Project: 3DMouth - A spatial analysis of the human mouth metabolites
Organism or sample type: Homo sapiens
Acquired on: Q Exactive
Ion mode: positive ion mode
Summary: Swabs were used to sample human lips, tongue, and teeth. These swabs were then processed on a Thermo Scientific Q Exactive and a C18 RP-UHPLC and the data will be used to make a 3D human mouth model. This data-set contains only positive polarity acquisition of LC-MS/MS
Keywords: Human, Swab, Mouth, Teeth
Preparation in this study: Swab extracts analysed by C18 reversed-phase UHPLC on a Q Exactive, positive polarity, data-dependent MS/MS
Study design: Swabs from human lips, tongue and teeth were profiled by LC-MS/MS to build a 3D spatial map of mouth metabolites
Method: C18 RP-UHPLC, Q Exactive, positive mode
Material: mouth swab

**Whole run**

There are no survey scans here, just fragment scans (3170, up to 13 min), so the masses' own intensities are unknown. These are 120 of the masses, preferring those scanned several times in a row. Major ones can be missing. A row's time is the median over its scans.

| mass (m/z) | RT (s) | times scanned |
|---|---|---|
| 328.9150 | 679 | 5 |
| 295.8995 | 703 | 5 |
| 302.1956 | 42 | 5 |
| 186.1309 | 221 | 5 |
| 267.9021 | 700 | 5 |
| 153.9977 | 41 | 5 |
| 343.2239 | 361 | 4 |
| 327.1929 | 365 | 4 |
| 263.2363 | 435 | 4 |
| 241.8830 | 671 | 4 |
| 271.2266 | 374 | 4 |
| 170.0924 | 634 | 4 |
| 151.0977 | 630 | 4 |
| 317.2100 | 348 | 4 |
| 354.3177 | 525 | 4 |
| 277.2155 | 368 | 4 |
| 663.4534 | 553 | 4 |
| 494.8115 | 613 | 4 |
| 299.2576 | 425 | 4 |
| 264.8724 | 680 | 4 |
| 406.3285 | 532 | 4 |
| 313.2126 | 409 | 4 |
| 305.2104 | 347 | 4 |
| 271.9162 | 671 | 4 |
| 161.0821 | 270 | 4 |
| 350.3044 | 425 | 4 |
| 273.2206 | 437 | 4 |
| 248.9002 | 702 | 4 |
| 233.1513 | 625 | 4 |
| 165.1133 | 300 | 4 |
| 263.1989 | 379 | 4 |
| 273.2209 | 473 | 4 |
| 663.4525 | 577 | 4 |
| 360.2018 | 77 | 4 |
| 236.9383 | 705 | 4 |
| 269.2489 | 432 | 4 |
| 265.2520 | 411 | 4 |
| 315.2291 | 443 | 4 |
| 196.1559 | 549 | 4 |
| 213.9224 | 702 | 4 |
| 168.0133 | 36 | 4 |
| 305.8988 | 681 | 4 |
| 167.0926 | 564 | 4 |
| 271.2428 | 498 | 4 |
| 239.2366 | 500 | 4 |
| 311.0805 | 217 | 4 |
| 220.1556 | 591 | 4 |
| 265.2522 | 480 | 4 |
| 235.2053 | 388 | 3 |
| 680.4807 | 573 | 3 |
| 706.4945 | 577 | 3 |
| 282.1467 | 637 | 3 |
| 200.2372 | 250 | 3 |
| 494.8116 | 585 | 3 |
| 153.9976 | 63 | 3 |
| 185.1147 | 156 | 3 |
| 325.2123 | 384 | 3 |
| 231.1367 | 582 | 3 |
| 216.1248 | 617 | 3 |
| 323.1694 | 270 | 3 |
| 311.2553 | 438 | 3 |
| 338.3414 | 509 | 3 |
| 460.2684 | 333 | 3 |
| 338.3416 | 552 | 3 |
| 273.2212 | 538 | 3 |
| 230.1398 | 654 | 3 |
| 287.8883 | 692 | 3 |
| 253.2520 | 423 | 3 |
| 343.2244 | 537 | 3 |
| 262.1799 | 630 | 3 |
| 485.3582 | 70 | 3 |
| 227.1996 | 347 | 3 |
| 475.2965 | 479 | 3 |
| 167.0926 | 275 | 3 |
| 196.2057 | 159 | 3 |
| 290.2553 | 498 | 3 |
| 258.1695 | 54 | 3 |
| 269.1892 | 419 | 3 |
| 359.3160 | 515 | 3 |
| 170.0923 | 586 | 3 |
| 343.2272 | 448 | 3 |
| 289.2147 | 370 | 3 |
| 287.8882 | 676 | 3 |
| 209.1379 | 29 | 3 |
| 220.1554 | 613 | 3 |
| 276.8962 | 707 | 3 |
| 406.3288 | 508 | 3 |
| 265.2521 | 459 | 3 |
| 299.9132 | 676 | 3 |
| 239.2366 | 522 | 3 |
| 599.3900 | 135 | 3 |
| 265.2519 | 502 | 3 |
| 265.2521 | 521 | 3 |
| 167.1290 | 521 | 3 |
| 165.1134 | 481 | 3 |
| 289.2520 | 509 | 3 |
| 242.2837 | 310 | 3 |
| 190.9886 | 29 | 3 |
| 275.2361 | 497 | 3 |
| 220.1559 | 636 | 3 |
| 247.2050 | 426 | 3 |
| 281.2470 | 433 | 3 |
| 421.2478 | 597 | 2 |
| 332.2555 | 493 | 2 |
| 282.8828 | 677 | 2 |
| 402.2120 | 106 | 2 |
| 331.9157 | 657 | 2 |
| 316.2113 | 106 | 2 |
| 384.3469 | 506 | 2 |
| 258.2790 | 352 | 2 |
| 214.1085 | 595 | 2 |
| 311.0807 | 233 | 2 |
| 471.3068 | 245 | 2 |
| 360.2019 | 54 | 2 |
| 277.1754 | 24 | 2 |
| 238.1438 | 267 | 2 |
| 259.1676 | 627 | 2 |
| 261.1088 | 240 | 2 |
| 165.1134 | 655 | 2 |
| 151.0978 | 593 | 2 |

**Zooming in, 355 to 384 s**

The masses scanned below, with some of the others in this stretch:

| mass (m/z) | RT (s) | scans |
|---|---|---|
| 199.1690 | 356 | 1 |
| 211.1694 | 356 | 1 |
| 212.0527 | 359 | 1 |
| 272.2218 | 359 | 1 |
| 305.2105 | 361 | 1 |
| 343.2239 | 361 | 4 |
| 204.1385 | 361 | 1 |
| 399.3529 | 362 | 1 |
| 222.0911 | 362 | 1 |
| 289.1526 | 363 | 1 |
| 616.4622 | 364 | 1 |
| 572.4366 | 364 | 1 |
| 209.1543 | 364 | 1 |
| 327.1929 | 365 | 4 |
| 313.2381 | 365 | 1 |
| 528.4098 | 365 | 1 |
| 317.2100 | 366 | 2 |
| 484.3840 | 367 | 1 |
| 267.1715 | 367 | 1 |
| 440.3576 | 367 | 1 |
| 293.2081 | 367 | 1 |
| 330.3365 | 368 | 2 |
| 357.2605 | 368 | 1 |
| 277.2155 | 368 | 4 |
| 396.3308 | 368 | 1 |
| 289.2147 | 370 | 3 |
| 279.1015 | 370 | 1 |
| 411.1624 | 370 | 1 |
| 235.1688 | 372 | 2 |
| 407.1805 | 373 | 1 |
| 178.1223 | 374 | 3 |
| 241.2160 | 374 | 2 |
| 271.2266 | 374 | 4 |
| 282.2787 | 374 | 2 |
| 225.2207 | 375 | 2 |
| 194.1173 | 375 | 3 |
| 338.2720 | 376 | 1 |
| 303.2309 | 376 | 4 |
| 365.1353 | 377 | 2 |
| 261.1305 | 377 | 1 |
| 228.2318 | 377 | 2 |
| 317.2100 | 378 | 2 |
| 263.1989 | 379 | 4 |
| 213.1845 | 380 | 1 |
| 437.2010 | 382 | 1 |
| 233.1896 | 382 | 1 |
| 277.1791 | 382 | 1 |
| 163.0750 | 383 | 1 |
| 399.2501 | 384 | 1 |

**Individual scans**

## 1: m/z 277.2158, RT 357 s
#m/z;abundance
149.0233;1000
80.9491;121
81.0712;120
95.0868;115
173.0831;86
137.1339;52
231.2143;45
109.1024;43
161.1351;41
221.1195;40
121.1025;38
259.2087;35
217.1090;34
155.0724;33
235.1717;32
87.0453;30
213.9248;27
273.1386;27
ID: Ion formula probably C18H29O2+. This scan alone may not settle the call. Much of the strong signal is not assigned to this ion.

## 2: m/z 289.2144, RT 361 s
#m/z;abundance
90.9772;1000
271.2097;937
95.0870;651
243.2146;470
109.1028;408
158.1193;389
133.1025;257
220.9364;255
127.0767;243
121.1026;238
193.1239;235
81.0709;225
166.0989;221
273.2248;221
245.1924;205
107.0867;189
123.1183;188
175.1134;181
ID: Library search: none. No confident formula. Small ions: 107.0867 C8H11+, 81.0709 C6H9+.

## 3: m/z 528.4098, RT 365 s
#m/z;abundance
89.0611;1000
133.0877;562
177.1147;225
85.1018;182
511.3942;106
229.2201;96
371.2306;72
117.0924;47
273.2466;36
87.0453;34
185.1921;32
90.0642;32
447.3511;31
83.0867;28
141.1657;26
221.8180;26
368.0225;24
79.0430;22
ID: Ion formula C26H58NO9+; adduct and structure open. This scan alone may not settle the call.

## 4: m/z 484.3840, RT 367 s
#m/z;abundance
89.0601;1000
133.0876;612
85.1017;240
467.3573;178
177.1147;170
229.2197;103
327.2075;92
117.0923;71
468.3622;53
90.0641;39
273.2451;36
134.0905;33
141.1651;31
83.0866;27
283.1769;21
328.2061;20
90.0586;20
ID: Ion C24H54NO8+, likely [M+NH4]+ of C24H50O8; structure open. This scan alone may not settle the call. (p = 0.91).
Peak formulas, by exact mass:
  m/z 177.1147 C11H15NO+•
  m/z 117.0923 C6H13O2+
  m/z 89.0601 C4H9O2+
  m/z 85.1017 C6H13+
Candidates for C24H50O8 [M+NH4]+, with the chance of each:
  CCCCCCCCCCOCCOCCOCCOCCOCCOCCOCCO 0.45
  CC(C)CCCCCCCOCCOCCOCCOCCOCCOCCOCCO 0.03
  not listed 0.52

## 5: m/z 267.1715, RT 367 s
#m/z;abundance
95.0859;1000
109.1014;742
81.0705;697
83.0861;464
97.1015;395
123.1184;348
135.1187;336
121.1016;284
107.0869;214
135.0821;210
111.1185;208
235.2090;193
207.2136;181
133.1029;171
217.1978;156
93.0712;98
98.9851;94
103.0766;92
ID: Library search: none. Tentative formulas, best first: C12H28O4P+ 0.43. Small ions: 121.1016 C9H13+, 109.1014 C8H13+, 97.1015 C7H13+, 95.0859 C7H11+, 83.0861 C6H11+, 81.0705 C6H9+.

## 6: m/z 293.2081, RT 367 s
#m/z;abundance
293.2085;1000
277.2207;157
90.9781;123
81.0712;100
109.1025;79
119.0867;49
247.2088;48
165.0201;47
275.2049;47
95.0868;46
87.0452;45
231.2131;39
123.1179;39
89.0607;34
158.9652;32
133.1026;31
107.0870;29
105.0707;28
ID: Ion formula C16H30NaO3+; adduct and structure open. Another ion of the same compound would help confirm this.

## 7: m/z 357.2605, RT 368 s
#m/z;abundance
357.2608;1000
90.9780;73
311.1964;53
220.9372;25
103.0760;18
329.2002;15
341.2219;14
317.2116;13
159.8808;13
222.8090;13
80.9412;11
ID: Ion formula C18H38NaO5+; adduct and structure open. Another ion of the same compound would help confirm this.

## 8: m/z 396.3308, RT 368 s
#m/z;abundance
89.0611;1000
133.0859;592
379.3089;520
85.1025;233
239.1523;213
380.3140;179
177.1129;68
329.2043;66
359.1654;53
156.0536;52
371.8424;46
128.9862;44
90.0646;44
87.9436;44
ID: Ion formula C20H46NO6+; adduct and structure open. This scan alone may not settle the call.

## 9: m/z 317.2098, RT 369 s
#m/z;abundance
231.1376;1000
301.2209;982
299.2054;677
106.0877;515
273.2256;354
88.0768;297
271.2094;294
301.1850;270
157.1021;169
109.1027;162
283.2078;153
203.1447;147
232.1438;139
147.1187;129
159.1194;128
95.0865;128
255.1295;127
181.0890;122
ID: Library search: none. No confident formula. Small ions: 95.0865 C7H11+, 88.0768 C4H10NO+.

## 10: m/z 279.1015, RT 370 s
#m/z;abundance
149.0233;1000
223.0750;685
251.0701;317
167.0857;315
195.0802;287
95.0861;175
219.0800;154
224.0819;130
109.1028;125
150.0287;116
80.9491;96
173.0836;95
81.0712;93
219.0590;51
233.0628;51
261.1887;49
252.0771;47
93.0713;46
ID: Ion formula probably C18H15O3+. This scan alone may not settle the call.

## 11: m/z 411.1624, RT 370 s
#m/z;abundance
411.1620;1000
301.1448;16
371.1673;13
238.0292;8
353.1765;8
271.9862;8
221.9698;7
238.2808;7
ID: Ion formula C18H28NaO9+; adduct and structure open. Another ion of the same compound would help confirm this.

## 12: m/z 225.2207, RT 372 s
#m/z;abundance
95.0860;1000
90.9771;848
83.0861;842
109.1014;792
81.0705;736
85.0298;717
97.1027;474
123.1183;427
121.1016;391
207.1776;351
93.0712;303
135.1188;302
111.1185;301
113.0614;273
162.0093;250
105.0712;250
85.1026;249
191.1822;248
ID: Ion formula C15H29O+; adduct and structure open. This scan alone may not settle the call.

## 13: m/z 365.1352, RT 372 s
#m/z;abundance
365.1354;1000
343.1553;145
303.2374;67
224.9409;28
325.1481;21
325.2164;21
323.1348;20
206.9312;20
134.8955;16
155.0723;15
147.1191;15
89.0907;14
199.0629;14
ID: Ion formula C20H22NaO5+; adduct and structure open. Another ion of the same compound would help confirm this.

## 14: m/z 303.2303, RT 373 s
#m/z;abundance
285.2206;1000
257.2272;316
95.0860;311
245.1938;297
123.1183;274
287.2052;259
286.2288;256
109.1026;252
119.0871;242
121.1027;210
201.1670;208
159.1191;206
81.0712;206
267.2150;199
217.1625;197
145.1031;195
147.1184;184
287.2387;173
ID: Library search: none. No confident formula. Precursor loses H2O to 285.2206, CH2O2 to 257.2272. Small ions: 95.0860 C7H11+.

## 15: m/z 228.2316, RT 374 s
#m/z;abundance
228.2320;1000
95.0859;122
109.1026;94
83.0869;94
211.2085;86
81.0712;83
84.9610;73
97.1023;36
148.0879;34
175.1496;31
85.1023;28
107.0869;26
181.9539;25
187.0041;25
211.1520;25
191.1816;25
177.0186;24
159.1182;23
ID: Ion formula C14H30NO+; adduct and structure open.

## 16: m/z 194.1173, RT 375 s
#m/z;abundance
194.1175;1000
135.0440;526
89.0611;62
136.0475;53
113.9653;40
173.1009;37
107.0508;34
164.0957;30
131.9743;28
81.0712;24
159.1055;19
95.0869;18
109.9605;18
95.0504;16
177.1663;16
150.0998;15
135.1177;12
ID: Ion formula C11H16NO2+; adduct and structure open. (p = 0.99).
Peak formulas, by exact mass:
  m/z 194.1175 C11H16NO2+ (precursor)
  m/z 135.0440 C8H7O2+ (loss of C3H9N)

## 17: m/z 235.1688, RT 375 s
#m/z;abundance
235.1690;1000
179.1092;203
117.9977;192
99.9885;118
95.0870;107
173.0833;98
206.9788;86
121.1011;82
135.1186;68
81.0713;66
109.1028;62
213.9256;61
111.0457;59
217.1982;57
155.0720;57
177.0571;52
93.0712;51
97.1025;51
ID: Ion formula probably C15H23O2+.

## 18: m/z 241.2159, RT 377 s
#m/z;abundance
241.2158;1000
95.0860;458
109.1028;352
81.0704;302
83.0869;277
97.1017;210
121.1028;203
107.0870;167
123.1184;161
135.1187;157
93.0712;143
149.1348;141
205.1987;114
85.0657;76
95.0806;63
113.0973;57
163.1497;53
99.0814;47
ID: Ion formula probably C15H29O2+. The call may need more than this one scan.

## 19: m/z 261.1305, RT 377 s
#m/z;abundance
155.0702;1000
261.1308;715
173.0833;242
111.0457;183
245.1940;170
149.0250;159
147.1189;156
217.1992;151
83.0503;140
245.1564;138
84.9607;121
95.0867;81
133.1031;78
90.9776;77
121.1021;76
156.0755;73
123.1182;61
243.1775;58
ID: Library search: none. No confident formula. Small ions: 121.1021 C9H13+.

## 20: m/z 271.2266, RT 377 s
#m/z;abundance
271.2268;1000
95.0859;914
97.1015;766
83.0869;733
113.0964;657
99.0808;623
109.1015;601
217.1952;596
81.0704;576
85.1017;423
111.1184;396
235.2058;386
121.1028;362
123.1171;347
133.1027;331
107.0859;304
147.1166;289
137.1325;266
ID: Ion C16H31O3+, likely [M+H]+ of C16H30O3; structure open. (p = 0.91).
Peak formulas, by exact mass:
  m/z 271.2268 C16H31O3+ (precursor)
  m/z 235.2058 C16H27O+ (loss of 2 H2O)
  m/z 217.1952 C16H25+ (loss of 3 H2O)
  m/z 147.1166 C11H15+
  m/z 137.1325 C10H17+ (loss of C6H14O3)
  m/z 123.1171 C9H15+ (loss of C7H16O3)
  m/z 113.0964 C7H13O+ (loss of C9H18O2)
  m/z 109.1015 C8H13+ (loss of C8H18O3)
  m/z 107.0859 C8H11+
  m/z 99.0808 C6H11O+ (loss of C10H20O2)
  m/z 97.1015 C7H13+ (loss of C9H18O3)
  m/z 95.0859 C7H11+ (loss of C9H20O3)
  m/z 85.1017 C6H13+ (loss of C10H18O3)
  m/z 81.0704 C6H9+ (loss of C10H22O3)

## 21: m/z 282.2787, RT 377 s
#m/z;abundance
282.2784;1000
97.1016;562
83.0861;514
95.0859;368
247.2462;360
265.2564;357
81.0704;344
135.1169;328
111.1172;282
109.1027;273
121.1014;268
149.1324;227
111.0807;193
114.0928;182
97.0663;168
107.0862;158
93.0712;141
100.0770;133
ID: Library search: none. No confident formula. Small ions: 111.1172 C8H15+, 111.0807 C7H11O+, 97.1016 C7H13+, 95.0859 C7H11+, 83.0861 C6H11+, 81.0704 C6H9+.

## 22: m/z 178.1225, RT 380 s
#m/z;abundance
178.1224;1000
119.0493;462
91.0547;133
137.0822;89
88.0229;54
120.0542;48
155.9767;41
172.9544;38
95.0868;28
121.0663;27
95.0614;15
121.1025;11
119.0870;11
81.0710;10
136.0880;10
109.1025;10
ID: Ion formula C11H16NO+; adduct and structure open. (p = 1.00).
Peak formulas, by exact mass:
  m/z 178.1224 C11H16NO+ (precursor)
  m/z 119.0493 C8H7O+ (loss of C3H9N)
  m/z 95.0868 C7H11+ (loss of C4H5NO)
  m/z 91.0547 C7H7+ (loss of C4H9NO)

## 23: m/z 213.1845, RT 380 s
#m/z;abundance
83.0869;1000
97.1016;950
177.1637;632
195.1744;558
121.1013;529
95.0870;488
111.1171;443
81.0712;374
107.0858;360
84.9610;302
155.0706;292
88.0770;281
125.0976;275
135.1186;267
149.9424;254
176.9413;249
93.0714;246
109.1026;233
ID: Ion formula C13H25O2+; adduct and structure open. This scan alone may not settle the call.

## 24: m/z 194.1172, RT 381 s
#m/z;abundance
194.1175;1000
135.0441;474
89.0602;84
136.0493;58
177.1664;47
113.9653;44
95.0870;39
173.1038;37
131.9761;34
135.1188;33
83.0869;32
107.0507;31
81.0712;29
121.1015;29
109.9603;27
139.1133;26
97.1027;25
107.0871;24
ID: Ion formula probably C11H16NO2+. This scan alone may not settle the call. (p = 0.90).
Peak formulas, by exact mass:
  m/z 194.1175 C11H16NO2+ (precursor)
  m/z 135.0441 C8H7O2+ (loss of C3H9N)
  m/z 121.1015 C9H13+ (loss of C2H3NO2)

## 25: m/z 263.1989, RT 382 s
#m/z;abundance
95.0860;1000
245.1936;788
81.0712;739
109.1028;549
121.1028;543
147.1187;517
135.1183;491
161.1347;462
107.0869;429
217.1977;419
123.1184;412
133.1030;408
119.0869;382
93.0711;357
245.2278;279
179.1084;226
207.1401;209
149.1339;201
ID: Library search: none. No confident formula. Small ions: 95.0860 C7H11+.

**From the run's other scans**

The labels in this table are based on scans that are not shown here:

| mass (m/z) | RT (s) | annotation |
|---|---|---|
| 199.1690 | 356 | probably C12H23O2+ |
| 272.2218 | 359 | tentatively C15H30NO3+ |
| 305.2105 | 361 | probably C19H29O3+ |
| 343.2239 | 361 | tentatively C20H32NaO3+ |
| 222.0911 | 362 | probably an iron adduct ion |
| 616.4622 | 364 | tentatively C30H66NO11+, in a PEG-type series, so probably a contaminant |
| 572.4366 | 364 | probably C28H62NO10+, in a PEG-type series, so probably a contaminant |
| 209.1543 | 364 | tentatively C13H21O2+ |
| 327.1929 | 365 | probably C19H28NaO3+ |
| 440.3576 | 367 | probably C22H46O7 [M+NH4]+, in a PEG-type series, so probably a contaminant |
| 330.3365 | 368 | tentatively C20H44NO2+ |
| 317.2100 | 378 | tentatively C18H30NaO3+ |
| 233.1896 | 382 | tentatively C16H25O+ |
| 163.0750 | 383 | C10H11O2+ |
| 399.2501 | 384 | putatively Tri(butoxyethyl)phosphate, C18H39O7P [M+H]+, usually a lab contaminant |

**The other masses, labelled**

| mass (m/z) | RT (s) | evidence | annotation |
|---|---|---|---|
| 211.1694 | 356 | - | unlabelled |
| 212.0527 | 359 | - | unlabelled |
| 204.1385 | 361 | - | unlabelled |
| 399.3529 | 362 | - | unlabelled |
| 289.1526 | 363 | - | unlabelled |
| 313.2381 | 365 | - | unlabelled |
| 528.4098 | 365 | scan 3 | probably C26H58NO9+, in a PEG-type series, so probably a contaminant |
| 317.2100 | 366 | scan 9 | unlabelled |
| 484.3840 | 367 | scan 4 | probably C24H50O8 [M+NH4]+, in a PEG-type series, so probably a contaminant |
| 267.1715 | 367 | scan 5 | unlabelled |
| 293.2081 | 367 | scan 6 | probably C16H30NaO3+ |
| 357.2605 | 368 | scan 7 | probably C18H38NaO5+ |
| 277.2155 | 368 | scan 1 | tentatively C18H29O2+ (the spectrum may be mixed) |
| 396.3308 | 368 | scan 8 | probably C20H46NO6+, in a PEG-type series, so probably a contaminant |
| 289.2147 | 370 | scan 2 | unlabelled |
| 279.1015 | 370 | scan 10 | tentatively C18H15O3+ |
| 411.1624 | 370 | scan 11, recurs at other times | probably C18H28NaO9+ (perhaps background, or a peak's tail) |
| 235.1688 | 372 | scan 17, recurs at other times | tentatively C15H23O2+ (perhaps background, or a peak's tail) |
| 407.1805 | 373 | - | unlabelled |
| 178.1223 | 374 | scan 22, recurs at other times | C11H16NO+ (perhaps background, or a peak's tail) |
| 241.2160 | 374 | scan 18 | tentatively C15H29O2+ |
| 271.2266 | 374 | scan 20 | probably C16H30O3 [M+H]+ |
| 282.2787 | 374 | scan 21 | unlabelled |
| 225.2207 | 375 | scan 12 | probably C15H29O+ |
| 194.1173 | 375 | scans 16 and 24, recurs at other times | C11H16NO2+ (perhaps background, or a peak's tail) |
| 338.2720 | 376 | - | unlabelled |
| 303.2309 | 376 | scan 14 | unlabelled |
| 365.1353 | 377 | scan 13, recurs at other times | probably C20H22NaO5+ (perhaps background, or a peak's tail) |
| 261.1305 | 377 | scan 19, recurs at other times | unlabelled (perhaps background, or a peak's tail) |
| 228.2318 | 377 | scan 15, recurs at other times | probably C14H30NO+ (perhaps background, or a peak's tail) |
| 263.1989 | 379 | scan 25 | unlabelled |
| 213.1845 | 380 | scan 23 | probably C13H25O2+ |
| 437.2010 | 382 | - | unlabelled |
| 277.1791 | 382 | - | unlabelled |